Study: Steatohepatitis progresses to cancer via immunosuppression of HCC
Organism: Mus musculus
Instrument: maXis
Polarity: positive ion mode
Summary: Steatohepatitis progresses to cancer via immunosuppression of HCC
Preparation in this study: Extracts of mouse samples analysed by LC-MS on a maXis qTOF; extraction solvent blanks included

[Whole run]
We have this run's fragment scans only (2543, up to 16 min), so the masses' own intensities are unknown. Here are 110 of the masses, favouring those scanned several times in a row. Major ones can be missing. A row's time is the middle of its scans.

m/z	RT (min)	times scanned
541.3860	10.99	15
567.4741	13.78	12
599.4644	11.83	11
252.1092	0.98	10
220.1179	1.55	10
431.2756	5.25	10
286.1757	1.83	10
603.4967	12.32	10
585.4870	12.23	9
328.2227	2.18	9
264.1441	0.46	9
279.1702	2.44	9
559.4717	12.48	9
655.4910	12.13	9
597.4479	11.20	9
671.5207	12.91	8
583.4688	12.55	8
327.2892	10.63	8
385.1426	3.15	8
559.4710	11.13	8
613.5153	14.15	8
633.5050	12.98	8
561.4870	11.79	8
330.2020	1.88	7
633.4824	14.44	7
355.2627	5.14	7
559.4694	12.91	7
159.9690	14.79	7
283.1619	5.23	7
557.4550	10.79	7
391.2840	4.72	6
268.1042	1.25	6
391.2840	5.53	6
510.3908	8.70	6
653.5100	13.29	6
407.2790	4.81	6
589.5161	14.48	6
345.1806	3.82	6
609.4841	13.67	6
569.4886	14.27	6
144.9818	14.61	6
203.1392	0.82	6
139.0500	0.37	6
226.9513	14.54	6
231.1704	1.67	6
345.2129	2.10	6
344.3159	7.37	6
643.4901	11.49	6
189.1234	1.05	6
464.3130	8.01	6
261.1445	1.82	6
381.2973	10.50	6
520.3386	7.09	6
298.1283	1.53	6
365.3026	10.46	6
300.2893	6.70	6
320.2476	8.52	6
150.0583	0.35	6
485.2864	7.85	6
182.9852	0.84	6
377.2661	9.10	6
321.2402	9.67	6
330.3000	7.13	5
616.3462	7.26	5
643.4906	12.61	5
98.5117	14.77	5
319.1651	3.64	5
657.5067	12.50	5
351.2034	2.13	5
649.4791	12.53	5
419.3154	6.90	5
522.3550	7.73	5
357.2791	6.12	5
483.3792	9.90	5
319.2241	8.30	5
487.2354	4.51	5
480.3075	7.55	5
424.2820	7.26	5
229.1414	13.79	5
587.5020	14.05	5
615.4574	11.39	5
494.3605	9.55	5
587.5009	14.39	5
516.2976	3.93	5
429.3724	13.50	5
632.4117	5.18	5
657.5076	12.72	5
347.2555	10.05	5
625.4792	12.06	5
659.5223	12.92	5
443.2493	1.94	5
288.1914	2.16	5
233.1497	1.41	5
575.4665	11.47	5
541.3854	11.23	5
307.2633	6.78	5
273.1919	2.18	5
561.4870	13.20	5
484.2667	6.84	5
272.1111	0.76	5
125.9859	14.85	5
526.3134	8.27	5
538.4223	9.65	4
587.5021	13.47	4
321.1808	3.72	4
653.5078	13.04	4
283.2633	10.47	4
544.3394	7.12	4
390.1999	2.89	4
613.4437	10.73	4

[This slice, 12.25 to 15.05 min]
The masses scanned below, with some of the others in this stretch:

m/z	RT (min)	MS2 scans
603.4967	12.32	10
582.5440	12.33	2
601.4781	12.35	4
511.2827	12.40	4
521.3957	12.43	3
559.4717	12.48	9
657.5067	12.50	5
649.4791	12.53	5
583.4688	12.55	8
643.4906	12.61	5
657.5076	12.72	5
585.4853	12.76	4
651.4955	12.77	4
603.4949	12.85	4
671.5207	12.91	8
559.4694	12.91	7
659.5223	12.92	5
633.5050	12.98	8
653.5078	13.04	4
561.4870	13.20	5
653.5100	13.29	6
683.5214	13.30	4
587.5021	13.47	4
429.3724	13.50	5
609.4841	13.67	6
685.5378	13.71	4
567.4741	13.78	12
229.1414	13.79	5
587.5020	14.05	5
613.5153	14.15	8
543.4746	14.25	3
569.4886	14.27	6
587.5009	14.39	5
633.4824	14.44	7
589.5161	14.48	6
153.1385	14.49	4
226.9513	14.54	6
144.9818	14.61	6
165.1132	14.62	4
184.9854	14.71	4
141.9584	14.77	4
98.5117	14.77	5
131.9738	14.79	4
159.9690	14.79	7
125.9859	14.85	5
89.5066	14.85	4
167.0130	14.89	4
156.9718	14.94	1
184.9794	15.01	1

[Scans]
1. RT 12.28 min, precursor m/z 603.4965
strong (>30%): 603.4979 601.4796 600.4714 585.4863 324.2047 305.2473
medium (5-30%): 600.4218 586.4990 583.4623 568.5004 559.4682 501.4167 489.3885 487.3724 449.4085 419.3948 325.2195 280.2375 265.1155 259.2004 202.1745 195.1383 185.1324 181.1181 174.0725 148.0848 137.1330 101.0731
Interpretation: Tentative composition C38H67O5+.

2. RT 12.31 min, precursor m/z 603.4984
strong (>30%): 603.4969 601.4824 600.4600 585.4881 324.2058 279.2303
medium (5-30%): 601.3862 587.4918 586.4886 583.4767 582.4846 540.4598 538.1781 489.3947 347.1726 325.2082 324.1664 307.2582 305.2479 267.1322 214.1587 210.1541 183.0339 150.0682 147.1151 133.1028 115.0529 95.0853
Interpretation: Ion formula C38H67O5+; adduct and structure open.

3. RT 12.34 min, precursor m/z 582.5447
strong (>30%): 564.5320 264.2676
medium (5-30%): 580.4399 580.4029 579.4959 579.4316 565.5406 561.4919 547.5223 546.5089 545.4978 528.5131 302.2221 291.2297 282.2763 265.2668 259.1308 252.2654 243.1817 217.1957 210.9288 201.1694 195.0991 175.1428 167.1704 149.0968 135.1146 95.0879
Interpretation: Likely the lipid Cer 36:1;O3 (C36H71NO4, [M+H]+).
Peak formulas, by exact mass:
  149.0968 C10H13O+
  217.1957 C16H25+
  264.2676 C18H34N+
  528.5131 C36H66NO+
  564.5320 C36H70NO3+

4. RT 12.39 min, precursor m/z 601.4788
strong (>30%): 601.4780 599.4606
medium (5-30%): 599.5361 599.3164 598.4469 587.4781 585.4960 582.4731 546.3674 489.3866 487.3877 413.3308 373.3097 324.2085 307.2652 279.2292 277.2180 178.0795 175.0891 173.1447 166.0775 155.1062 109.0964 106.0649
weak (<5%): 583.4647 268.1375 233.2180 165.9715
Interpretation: By mass alone: 155.1062 C9H15O2+, 106.0649 C7H8N+. No formula scored well. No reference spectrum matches.

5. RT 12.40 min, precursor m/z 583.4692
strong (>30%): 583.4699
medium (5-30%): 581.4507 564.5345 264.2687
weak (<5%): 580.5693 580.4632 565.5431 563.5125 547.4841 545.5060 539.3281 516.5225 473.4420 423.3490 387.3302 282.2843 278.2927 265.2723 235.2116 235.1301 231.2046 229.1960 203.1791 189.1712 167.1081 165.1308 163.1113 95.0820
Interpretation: Tentative composition C36H64NaO4+. Another ion of the same compound would help confirm this.

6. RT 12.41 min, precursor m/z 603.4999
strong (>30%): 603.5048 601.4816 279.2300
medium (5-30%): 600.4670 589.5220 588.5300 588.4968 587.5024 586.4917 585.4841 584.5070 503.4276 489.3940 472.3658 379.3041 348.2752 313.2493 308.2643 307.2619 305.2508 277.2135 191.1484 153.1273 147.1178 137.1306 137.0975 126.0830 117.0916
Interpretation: Ion formula C38H67O5+; adduct and structure open. A better scan would help confirm this.

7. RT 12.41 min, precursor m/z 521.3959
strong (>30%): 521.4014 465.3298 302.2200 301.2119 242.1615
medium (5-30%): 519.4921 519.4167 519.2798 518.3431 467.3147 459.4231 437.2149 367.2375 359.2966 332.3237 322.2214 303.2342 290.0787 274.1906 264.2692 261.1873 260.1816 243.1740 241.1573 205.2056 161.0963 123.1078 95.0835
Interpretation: No formula scored well. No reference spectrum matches.

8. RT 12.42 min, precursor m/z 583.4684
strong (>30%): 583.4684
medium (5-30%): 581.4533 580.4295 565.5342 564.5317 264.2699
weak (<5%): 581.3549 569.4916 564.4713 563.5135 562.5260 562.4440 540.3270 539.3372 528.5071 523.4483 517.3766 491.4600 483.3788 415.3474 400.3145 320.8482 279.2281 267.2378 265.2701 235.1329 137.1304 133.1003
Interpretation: Tentative composition C36H64NaO4+.

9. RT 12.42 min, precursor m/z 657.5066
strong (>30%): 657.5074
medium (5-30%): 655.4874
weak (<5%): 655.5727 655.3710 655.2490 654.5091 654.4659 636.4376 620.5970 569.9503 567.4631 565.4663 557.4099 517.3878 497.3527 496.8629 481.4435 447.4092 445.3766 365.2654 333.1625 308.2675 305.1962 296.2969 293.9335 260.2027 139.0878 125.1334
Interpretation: Tentative composition C39H70NaO6+. A better scan would help confirm this.

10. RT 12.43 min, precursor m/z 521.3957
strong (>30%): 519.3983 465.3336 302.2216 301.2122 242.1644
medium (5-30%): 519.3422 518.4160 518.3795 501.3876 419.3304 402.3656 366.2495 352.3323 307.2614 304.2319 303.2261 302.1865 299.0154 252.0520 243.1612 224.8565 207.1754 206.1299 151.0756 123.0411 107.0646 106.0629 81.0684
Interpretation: Losses from the precursor: C4H8 to 465.3336. By mass alone: 151.0756 C9H11O2+. No formula scored well. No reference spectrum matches.

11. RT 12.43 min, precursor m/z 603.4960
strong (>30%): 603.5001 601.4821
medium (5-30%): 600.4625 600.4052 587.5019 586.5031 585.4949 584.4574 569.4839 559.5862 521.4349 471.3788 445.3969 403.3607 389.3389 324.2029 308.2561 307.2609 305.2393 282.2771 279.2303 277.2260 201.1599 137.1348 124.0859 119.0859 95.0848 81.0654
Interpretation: Tentative composition C38H67O5+. A better scan would help confirm this.

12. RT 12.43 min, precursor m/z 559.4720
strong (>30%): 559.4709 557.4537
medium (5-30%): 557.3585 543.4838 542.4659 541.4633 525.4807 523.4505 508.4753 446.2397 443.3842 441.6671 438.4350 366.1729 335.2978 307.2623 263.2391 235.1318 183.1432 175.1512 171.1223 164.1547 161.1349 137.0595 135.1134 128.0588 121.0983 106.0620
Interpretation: Ion formula C36H63O4+; adduct and structure open.

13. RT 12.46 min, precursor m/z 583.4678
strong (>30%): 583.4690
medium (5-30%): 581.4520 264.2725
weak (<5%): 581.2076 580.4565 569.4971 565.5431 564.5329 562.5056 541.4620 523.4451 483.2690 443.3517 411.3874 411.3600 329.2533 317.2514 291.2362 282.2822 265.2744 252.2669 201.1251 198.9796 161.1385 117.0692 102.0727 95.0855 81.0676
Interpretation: By mass alone: 117.0692 C9H9+, 95.0855 C7H11+. No formula scored well. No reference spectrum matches.

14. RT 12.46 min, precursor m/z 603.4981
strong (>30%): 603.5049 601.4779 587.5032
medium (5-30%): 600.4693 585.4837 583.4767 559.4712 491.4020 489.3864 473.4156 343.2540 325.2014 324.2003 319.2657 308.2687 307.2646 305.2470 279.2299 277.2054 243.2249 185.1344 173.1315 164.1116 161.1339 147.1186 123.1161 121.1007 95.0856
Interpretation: Tentative composition C38H67O5+.

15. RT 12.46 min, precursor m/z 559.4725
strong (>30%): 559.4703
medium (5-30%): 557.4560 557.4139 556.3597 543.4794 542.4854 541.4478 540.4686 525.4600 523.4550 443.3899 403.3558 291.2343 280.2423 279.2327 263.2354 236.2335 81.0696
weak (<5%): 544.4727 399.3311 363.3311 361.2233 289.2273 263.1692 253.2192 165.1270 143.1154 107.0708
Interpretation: Tentative composition C36H63O4+.

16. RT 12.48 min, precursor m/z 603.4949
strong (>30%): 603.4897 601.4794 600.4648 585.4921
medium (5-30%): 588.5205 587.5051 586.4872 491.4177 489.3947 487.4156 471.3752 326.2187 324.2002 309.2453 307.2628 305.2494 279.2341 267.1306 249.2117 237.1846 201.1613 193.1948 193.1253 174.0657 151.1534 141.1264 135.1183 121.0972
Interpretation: By mass alone: 121.0972 C4H13N2O2+. No formula scored well. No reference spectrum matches.

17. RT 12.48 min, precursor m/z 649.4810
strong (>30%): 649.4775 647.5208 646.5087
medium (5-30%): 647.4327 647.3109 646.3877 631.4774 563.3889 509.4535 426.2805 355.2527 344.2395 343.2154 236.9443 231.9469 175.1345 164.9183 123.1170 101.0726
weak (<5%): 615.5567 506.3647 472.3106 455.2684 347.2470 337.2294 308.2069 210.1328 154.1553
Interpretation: Tentative composition C40H66NaO5+. Another ion of the same compound would help confirm this.

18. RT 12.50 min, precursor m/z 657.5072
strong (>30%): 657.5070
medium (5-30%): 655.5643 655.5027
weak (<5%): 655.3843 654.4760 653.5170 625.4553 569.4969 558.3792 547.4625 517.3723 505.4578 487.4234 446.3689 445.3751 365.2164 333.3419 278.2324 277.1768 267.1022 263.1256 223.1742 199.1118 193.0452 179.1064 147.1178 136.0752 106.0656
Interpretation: Tentative composition C39H70NaO6+. A better scan would help confirm this.

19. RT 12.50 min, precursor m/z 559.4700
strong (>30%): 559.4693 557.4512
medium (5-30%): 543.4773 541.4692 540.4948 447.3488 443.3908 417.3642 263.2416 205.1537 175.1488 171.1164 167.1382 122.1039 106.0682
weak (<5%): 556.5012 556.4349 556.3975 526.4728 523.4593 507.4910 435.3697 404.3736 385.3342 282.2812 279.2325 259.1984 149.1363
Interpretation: Tentative composition C36H63O4+. A better scan would help confirm this.

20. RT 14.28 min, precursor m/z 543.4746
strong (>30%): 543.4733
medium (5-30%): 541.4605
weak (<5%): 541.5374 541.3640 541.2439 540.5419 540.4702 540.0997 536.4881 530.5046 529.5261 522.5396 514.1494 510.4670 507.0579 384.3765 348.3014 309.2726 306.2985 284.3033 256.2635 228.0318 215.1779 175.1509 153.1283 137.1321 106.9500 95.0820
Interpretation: Tentative composition C34H64NaO3+. Another ion of the same compound would help confirm this.

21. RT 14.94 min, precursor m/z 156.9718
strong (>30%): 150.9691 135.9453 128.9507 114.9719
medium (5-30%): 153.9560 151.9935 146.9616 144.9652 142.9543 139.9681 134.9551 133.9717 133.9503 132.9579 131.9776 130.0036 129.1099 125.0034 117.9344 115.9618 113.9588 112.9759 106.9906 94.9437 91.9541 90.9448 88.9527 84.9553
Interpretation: Reads as inorganic or metal-containing ion.

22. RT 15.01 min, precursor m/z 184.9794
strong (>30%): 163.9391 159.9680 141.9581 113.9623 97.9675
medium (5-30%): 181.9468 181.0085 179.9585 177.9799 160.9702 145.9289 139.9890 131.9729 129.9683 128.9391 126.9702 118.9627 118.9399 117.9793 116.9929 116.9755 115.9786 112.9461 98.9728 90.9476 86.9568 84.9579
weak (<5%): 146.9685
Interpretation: Reads as inorganic or metal-containing ion.

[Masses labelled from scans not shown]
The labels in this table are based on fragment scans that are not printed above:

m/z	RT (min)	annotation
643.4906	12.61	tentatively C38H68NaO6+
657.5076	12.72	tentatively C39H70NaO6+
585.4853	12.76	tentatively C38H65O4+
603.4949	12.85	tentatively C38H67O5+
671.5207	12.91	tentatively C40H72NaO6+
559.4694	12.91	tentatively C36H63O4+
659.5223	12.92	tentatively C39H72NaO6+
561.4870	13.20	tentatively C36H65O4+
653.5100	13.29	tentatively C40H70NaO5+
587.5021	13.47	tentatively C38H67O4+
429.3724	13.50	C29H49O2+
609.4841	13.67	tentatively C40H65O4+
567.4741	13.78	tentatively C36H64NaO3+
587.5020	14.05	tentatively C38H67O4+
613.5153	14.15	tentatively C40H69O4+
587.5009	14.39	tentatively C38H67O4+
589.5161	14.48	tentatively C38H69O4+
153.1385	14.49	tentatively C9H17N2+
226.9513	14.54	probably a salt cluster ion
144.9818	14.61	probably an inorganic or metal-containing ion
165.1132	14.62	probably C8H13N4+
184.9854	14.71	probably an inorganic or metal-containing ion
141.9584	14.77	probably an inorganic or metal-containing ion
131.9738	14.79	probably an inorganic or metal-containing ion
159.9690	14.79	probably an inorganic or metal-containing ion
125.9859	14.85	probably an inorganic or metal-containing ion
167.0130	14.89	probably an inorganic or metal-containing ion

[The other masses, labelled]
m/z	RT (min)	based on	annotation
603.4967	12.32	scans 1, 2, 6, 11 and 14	tentatively C38H67O5+
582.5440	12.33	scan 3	likely Cer 36:1;O3, C36H71NO4 [M+H]+
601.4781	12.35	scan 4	no label
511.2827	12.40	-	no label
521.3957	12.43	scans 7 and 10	no label
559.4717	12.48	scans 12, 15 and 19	probably C36H63O4+
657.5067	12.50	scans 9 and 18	tentatively C39H70NaO6+
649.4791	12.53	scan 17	tentatively C40H66NaO5+
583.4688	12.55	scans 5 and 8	tentatively C36H64NaO4+
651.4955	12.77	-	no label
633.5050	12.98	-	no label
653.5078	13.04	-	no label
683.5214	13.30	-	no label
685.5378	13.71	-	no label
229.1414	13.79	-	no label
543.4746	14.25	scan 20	tentatively C34H64NaO3+
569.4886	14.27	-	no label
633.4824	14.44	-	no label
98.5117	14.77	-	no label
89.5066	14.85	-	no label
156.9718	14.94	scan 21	probably an inorganic or metal-containing ion
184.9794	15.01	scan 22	probably an inorganic or metal-containing ion